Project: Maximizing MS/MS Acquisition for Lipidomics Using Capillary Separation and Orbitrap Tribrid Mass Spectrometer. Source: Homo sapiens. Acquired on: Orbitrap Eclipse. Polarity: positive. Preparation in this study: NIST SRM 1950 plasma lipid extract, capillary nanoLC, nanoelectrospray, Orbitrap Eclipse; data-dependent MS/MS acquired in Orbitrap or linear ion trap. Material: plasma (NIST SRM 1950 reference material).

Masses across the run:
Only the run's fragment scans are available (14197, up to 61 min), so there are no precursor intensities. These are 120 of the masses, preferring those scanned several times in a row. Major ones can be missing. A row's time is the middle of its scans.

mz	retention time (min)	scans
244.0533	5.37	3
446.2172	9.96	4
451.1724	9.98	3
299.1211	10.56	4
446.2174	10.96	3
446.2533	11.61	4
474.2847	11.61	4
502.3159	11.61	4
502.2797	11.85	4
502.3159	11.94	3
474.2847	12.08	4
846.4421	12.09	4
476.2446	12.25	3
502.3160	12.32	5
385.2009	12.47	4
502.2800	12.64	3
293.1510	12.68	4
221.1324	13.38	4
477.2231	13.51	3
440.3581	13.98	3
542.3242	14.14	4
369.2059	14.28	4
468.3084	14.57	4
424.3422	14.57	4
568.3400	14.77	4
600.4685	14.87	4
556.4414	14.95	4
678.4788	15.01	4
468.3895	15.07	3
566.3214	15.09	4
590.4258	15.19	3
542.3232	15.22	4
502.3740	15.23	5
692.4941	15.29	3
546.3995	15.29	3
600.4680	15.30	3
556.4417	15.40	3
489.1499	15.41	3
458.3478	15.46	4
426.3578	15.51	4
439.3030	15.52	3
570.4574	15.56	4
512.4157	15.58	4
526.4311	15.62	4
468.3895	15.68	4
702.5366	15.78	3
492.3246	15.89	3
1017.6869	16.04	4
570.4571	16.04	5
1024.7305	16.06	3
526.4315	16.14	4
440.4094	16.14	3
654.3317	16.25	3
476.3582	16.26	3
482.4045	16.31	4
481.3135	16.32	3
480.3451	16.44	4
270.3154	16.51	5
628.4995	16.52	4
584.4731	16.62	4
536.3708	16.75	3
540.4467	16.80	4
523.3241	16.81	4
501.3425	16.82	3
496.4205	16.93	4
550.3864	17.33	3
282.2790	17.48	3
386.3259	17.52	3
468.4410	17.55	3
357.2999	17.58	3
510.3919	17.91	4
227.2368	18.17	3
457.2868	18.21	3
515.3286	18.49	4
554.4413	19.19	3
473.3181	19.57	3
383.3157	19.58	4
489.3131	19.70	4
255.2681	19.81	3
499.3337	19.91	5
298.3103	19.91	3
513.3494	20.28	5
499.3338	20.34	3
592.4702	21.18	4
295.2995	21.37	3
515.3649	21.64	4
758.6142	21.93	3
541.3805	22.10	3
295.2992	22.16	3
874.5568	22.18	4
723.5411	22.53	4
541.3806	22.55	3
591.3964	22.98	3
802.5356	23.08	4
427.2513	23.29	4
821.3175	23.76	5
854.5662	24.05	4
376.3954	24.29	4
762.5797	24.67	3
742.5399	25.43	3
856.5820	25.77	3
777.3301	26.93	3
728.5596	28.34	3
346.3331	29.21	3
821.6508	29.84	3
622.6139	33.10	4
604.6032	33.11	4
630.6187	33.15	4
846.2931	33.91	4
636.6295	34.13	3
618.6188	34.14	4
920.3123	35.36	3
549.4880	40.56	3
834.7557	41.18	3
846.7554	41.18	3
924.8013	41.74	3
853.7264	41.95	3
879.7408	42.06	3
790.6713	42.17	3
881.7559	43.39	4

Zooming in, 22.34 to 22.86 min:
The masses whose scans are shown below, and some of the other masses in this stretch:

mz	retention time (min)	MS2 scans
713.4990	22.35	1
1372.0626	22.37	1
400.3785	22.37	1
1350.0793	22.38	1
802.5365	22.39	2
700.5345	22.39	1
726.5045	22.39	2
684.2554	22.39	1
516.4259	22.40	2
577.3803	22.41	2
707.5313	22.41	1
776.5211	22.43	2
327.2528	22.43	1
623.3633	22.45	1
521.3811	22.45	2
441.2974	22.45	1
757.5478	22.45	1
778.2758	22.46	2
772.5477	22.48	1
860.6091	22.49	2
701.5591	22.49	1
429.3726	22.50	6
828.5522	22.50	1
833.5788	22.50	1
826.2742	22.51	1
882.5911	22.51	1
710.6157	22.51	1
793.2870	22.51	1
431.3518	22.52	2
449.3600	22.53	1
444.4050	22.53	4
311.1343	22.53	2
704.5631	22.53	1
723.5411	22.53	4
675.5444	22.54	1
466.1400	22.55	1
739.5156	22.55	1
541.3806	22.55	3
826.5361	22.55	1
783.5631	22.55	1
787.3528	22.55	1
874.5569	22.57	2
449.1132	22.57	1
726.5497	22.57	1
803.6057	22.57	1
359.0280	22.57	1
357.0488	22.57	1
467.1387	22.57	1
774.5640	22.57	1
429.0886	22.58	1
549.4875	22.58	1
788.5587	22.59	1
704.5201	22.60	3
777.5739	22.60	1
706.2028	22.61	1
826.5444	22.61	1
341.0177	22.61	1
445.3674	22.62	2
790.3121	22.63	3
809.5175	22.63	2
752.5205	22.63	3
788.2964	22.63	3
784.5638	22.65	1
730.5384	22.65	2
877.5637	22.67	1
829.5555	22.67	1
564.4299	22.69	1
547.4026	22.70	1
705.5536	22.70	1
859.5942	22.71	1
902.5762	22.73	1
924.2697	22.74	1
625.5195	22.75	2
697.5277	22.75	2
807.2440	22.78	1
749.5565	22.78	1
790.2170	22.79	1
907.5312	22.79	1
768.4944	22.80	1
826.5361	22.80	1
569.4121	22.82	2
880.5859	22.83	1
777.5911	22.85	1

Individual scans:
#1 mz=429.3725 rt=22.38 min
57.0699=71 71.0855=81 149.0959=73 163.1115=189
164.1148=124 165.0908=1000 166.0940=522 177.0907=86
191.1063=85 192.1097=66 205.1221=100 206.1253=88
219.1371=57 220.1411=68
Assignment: C29H49O2+; most likely C29H48O2 as [M+H]+. No structure assigned.
Assigned peaks: 219.1371 C14H19O2+; 205.1221 C13H17O2+; 191.1063 C12H15O2+; 177.0907 C11H13O2+; 165.0908 C10H13O2+; 163.1115 C11H15O+; 149.0959 C10H13O+; 71.0855 C5H11+; 57.0699 C4H9+
Possible structures for C29H48O2 [M+H]+ (probability): Cc1c(C)c2c(c(C)c1O)C=CC(C)(CCCC(C)CCCC(C)CCCC(C)C)O2 13%; C=C(C)C(CCC(C)CCCC(C)C)CCC1(C)CCc2c(C)c(O)c(C)c(C)c2O1 3%; none of these 84%

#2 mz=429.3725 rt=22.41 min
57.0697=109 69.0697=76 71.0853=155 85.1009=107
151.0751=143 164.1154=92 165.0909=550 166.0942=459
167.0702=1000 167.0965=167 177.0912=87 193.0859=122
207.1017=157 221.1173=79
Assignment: Best ion formula, uncertain: C29H49O2+. A better scan would help confirm this. Some main peaks are unassigned, so the spectrum may be mixed.

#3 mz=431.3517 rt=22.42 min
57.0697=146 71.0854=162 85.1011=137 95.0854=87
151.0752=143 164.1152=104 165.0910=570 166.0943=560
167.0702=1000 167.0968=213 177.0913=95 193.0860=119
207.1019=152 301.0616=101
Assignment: Best ion formula, uncertain: C28H47O3+. A better scan would help confirm this.
Assigned peaks: 207.1019 C12H15O3+; 193.0860 C11H13O3+; 177.0913 C11H13O2+; 167.0702 C9H11O3+; 165.0910 C10H13O2+; 151.0752 C9H11O2+; 95.0854 C7H11+; 85.1011 C6H13+; 71.0854 C5H11+; 57.0697 C4H9+
Possible structures for C28H46O3 [M+H]+ (probability): CC(=CCC1=C(O)C(C)=C(C)C(=O)C1=O)CCCC(C)CCCC(C)CCCC(C)C 10%; COC1=CC(=O)C(C)=C(CC=C(C)CCCC(C)CCCC(C)CCCC(C)C)C1=O (in silico) 4%; COC1=C(CC=C(C)CCCC(C)CCCC(C)CCCC(C)C)C(=O)C(C)=CC1=O 3%; none of these 83%

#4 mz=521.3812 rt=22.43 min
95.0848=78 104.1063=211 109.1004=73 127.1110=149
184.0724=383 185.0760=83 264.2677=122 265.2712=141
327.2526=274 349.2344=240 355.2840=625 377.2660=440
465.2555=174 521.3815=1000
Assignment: By mass alone: 127.1110 C8H15O+, 109.1004 C8H13+, 104.1063 C5H14NO+, 95.0848 C7H11+. Often a marker: 104.1063 (choline); isomers are possible.

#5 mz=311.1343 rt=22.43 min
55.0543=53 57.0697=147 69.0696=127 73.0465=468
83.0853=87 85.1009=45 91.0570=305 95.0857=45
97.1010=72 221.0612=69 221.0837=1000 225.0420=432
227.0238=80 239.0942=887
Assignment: Likely siloxane background ion.

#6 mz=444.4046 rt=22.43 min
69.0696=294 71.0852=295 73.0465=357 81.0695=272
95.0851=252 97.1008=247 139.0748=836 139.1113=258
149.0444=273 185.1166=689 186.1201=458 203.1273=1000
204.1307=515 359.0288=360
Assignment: C26H54NO4+; most likely C26H50O4 as [M+NH4]+. No structure assigned. A better scan would help confirm this.
Assigned peaks: 203.1273 C10H19O4+; 185.1166 C10H17O3+; 139.1113 C9H15O+; 139.0748 C8H11O2+; 97.1008 C7H13+; 95.0851 C7H11+; 81.0695 C6H9+; 71.0852 C5H11+; 69.0696 C5H9+
Possible structures for C26H50O4 [M+NH4]+ (probability): bis (2ethylhexyl) sebacate, CCCCC(CC)COC(=O)CCCCCCCCC(=O)OCC(CC)CCCC 20%; Dioctyl sebacate, CCCCCCCCOC(=O)CCCCCCCCC(=O)OCCCCCCCC 8%; none of these 72%

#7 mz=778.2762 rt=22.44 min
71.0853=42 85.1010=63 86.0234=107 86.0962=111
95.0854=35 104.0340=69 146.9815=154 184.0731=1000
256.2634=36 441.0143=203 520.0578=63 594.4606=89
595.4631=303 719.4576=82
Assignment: By mass alone: 104.0340 C3H6NO3+, 86.0962 C5H12N+, 86.0234 C3H4NO2+, 85.1010 C6H13+.

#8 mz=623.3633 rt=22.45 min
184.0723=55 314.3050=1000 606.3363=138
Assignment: Neutral losses: NH3 to 606.3363. Formula candidates: C31H51N4O9+ 0.28.

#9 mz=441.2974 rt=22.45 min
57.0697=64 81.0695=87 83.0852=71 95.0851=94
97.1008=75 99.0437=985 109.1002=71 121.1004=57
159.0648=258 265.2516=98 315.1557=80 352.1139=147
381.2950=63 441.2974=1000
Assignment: Formula candidates: C21H46O7P+ 0.58. The first would be C21H45O7P as [M+H]+. Under C21H46O7P+: assigned ions: 315.1557 C12H28O7P+, 265.2516 C18H33O+, 159.0648 C7H11O4+, 121.1004 C9H13+, 109.1002 C8H13+, 99.0437 C5H7O2+, 97.1008 C7H13+, 95.0851 C7H11+, 83.0852 C6H11+, 81.0695 C6H9+, 57.0697 C4H9+.

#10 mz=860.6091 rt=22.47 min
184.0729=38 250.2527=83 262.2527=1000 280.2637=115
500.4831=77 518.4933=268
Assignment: A weak lead: Hex2Cer 34:2;O2, C46H85NO13, [M+H]+.
Assigned peaks: 518.4933 C34H64NO2+; 500.4831 C34H62NO+; 280.2637 C18H34NO+; 262.2527 C18H32N+; 250.2527 C17H32N+

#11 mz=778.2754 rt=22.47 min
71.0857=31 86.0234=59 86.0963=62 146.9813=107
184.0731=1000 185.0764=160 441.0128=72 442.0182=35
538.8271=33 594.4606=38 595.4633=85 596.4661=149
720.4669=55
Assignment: By mass alone: 86.0963 C5H12N+, 86.0234 C3H4NO2+.

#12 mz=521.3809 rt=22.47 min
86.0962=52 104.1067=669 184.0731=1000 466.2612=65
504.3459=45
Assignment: By mass alone: 104.1067 C5H14NO+, 86.0962 C5H12N+. Often a marker: 104.1067 (choline); isomers are possible. Formula candidates: C26H53N2O8+ 0.09.

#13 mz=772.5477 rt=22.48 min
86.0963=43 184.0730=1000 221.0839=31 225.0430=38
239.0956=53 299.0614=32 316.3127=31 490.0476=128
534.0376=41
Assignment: A weak lead: PC 34:3;O, C42H78NO9P, [M+H]+.
Assigned peaks: 184.0730 C5H15NO4P+; 86.0963 C5H12N+

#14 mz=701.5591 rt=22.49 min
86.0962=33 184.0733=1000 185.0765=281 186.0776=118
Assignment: sphingomyelin; SM 34:2;O2; C39H77N2O6P; [M+H]+.
Assigned peaks: 184.0733 C5H15NO4P+

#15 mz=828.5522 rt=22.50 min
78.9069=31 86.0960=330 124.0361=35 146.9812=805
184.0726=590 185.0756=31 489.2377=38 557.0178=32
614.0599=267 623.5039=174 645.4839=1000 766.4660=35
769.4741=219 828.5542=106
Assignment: Best ion formula, uncertain: C46H80NNaO8P+. Class: Glycerophospholipids.
Assigned peaks: 828.5542 precursor; 769.4741 C43H71NaO8P+ (C3H9N lost); 146.9812 C2H5NaO4P+; 86.0960 C5H12N+

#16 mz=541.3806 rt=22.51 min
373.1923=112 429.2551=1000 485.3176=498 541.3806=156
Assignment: Best ion formula, uncertain: C34H54O3P+.
Assigned peaks: 541.3806 precursor; 485.3176 C30H46O3P+ (C4H8 lost); 429.2551 C26H38O3P+ (C8H16 lost); 373.1923 C22H30O3P+ (C12H24 lost)

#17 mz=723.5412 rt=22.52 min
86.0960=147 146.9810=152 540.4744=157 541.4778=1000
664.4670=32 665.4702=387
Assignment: Comes out with scan 14, and the two masses fit one molecule, C39H77N2O6P, as [M+H]+ there and [M+Na]+ here. So this ion is probably C39H77N2NaO6P+.

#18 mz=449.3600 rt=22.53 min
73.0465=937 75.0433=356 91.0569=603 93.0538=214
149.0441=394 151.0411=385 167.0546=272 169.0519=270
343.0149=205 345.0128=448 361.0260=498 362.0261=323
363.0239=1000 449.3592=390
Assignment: The ion is C26H50NaO4+. This ion alone may not settle the call. Some main peaks are unassigned, so the spectrum may be mixed.

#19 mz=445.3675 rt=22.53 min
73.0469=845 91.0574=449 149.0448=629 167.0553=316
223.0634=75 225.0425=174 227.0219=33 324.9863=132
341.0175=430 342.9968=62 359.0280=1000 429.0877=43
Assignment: Likely siloxane background ion.

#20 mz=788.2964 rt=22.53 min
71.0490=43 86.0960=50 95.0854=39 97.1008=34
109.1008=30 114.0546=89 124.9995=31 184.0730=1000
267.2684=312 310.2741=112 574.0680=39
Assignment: By mass alone: 114.0546 C5H8NO2+, 86.0960 C5H12N+.

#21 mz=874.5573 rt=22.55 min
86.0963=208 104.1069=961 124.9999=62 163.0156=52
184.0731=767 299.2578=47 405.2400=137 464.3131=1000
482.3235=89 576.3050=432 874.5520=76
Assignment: By mass alone: 104.1069 C5H14NO+, 86.0963 C5H12N+. Often a marker: 104.1069 (choline); isomers are possible.

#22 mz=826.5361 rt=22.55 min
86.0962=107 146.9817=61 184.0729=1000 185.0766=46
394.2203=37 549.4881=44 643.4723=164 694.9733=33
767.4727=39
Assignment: The ion is C46H78NNaO8P+. Class: Glycerophospholipids. A better scan would help confirm this.
Assigned peaks: 643.4723 C43H63O4+; 146.9817 C2H5NaO4P+; 86.0962 C5H12N+

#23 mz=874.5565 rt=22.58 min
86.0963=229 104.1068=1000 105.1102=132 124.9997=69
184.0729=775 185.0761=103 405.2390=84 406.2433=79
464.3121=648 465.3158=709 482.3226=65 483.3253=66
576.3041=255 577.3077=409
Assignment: By mass alone: 104.1068 C5H14NO+, 86.0963 C5H12N+. Often a marker: 104.1068 (choline); isomers are possible.

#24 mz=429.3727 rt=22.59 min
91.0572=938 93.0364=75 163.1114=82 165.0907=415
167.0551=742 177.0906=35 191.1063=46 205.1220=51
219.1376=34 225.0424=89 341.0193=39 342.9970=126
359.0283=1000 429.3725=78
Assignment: Likely siloxane background ion.

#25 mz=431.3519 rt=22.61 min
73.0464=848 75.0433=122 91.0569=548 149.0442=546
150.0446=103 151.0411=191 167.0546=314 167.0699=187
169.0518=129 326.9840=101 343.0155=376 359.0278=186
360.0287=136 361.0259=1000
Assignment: By mass alone: 149.0442 C5H9O5+, 75.0433 C3H7O2+.

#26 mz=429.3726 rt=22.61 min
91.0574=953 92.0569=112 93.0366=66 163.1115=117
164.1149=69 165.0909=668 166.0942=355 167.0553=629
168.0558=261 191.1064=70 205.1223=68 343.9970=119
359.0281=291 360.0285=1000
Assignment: Best ion formula, uncertain: C29H49O2+. A better scan would help confirm this. Some main peaks are unassigned, so the spectrum may be mixed.

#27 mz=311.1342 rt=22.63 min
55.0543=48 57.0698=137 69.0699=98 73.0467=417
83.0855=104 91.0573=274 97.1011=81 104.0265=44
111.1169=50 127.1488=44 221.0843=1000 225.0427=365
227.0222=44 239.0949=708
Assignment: Likely siloxane background ion.

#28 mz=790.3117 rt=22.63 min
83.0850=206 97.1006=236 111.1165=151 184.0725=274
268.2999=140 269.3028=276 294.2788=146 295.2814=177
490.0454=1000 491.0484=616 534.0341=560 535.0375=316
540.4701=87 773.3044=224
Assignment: By mass alone: 111.1165 C8H15+, 97.1006 C7H13+, 83.0850 C6H11+.

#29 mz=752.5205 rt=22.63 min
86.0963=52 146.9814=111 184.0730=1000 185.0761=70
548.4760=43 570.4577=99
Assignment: The ion is C40H76NNaO8P+. A better scan would help confirm this.
Assigned peaks: 146.9814 C2H5NaO4P+; 86.0963 C5H12N+

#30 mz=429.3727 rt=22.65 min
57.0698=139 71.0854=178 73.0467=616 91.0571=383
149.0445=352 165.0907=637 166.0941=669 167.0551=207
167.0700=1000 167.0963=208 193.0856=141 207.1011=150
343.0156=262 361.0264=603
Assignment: Best ion formula, uncertain: C29H49O2+. A better scan would help confirm this. Some main peaks are unassigned, so the spectrum may be mixed.

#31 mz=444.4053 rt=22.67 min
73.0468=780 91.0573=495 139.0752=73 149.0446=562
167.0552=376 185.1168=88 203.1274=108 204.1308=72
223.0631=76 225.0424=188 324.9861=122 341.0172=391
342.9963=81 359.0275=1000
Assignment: C26H54NO4+; most likely C26H50O4 as [M+NH4]+. No structure assigned. Some main peaks are unassigned, so the spectrum may be mixed.

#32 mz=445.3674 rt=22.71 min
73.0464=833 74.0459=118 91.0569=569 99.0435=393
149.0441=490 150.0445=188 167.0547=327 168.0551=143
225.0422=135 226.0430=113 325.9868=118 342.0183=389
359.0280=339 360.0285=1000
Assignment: Likely siloxane background ion. A better scan would help confirm this.

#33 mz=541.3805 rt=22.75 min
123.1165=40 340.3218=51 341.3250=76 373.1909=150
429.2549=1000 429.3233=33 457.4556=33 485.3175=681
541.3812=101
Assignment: Best ion formula, uncertain: C34H54O3P+.
Assigned peaks: 541.3812 precursor; 485.3175 C30H46O3P+ (C4H8 lost); 429.2549 C26H38O3P+ (C8H16 lost); 373.1909 C22H30O3P+ (C12H24 lost); 123.1165 C9H15+

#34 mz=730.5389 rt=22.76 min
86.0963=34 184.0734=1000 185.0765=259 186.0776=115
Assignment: [M+H]+ of PC 32:2, C40H76NO8P (rule-based lipid annotation).
Assigned peaks: 184.0734 C5H15NO4P+

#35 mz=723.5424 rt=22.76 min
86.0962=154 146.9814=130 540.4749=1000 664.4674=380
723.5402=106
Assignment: This mass peaks at the same time as that of scan 14, and the two masses fit one molecule, C39H77N2O6P, as [M+H]+ there and [M+Na]+ here. A weak lead: SM 34:2;O2, C39H77N2O6P, [M+Na]+.
Assigned peaks: 723.5402 precursor; 664.4674 C36H68NNaO6P+ (C3H9N lost); 146.9814 C2H5NaO4P+; 86.0962 C5H12N+

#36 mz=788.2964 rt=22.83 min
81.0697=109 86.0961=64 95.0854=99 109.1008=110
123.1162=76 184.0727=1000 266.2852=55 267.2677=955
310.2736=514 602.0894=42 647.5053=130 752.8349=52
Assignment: By mass alone: 123.1162 C9H15+, 109.1008 C8H13+, 95.0854 C7H11+, 86.0961 C5H12N+, 81.0697 C6H9+.

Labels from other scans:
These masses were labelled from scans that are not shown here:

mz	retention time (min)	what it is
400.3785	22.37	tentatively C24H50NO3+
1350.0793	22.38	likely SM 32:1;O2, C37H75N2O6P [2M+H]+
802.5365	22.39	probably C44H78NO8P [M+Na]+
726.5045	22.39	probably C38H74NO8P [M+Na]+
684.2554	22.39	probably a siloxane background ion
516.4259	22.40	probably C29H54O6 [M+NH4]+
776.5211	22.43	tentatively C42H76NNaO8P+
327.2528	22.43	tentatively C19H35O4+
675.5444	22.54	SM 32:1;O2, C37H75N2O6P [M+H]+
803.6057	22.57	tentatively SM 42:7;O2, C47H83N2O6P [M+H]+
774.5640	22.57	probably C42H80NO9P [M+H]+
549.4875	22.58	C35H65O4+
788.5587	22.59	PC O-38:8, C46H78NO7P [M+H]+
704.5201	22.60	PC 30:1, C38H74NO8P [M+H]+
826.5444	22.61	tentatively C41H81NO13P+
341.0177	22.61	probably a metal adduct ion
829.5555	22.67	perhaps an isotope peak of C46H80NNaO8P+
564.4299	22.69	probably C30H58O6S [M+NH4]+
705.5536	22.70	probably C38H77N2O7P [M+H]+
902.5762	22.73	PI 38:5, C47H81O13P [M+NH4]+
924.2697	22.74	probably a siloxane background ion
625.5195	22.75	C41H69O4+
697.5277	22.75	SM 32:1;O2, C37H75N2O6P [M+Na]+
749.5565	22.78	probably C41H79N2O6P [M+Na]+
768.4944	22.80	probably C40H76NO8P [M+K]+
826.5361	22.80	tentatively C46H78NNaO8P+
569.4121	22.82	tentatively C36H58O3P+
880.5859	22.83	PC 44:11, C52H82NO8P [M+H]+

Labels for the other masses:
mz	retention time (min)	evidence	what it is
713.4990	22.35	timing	probably [M+K]+ of the molecule that gives 1350.0793 (likely SM 32:1;O2)
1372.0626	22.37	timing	probably [2M+Na]+ of the molecule that gives 1350.0793 (likely SM 32:1;O2)
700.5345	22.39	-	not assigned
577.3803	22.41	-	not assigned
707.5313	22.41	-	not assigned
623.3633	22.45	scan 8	not assigned
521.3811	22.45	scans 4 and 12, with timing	probably [M+Na]+ of the molecule that gives 516.4259 (C29H54O6)
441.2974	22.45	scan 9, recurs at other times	not assigned (perhaps background, or a peak's tail)
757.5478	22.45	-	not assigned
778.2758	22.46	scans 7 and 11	not assigned
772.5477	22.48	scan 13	tentatively PC 34:3;O, C42H78NO9P [M+H]+
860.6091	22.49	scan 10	tentatively Hex2Cer 34:2;O2, C46H85NO13 [M+H]+
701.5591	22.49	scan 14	SM 34:2;O2, C39H77N2O6P [M+H]+
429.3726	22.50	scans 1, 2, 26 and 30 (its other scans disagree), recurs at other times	probably C29H48O2 [M+H]+ (perhaps background, or a peak's tail)
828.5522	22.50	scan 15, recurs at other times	tentatively C46H80NNaO8P+ (perhaps background, or a peak's tail)
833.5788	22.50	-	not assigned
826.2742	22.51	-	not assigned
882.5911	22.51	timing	probably [M+Na]+ of the molecule that gives 860.6091 (tentatively Hex2Cer 34:2;O2)
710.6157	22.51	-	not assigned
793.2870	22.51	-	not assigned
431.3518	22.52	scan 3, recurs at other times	tentatively C28H47O3+ (perhaps background, or a peak's tail)
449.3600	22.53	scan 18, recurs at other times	probably C26H50NaO4+ (the spectrum may be mixed) (perhaps background, or a peak's tail)
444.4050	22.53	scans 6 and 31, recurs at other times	probably C26H50O4 [M+NH4]+ (perhaps background, or a peak's tail)
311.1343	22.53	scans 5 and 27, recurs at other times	probably a siloxane background ion (perhaps background, or a peak's tail)
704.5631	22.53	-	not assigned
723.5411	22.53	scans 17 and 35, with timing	probably [M+Na]+ of the molecule that gives 701.5591 (SM 34:2;O2)
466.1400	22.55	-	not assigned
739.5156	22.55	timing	probably [M+K]+ of the molecule that gives 701.5591 (SM 34:2;O2)
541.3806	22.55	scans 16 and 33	tentatively C34H54O3P+
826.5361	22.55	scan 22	probably C46H78NNaO8P+
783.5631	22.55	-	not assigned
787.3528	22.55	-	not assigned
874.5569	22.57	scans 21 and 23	not assigned
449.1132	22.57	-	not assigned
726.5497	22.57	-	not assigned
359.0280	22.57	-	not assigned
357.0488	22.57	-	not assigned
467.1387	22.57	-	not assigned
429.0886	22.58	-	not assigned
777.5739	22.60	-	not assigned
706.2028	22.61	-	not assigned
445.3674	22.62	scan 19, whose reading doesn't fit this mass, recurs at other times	not assigned (perhaps background, or a peak's tail)
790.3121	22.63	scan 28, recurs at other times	not assigned (perhaps background, or a peak's tail)
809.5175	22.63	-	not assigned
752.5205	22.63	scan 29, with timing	probably [M+Na]+ of the molecule that gives 730.5384 (PC 32:2)
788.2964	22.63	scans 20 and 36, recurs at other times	not assigned (perhaps background, or a peak's tail)
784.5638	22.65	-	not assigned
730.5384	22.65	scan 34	PC 32:2, C40H76NO8P [M+H]+
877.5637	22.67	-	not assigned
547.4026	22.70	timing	probably [M+H]+ of the molecule that gives 564.4299 (C30H58O6S)
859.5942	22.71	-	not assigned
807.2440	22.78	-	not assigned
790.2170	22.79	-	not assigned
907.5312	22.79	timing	probably [M+Na]+ of the molecule that gives 902.5762 (PI 38:5)
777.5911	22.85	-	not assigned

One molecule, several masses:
- At 22.38 min, 3 masses probably come from one molecule, likely SM 32:1;O2 (C37H75N2O6P): 1350.0793 [2M+H]+, 713.4990 [M+K]+ and 1372.0626 [2M+Na]+.
- At 22.40 min, 2 masses probably come from one molecule, C29H54O6: 516.4259 [M+NH4]+ and 521.3811 [M+Na]+.
- At 22.49 min, 2 masses probably come from one molecule, tentatively Hex2Cer 34:2;O2 (C46H85NO13): 860.6091 [M+H]+ and 882.5911 [M+Na]+.
- At 22.49 min, 3 masses probably come from one molecule, SM 34:2;O2 (C39H77N2O6P): 701.5591 [M+H]+, 723.5411 [M+Na]+ and 739.5156 [M+K]+.
- At 22.65 min, 2 masses probably come from one molecule, PC 32:2 (C40H76NO8P): 730.5384 [M+H]+ and 752.5205 [M+Na]+.
- At 22.69 min, 2 masses probably come from one molecule, C30H58O6S: 564.4299 [M+NH4]+ and 547.4026 [M+H]+.
- At 22.73 min, 2 masses probably come from one molecule, PI 38:5 (C47H81O13P): 902.5762 [M+NH4]+ and 907.5312 [M+Na]+.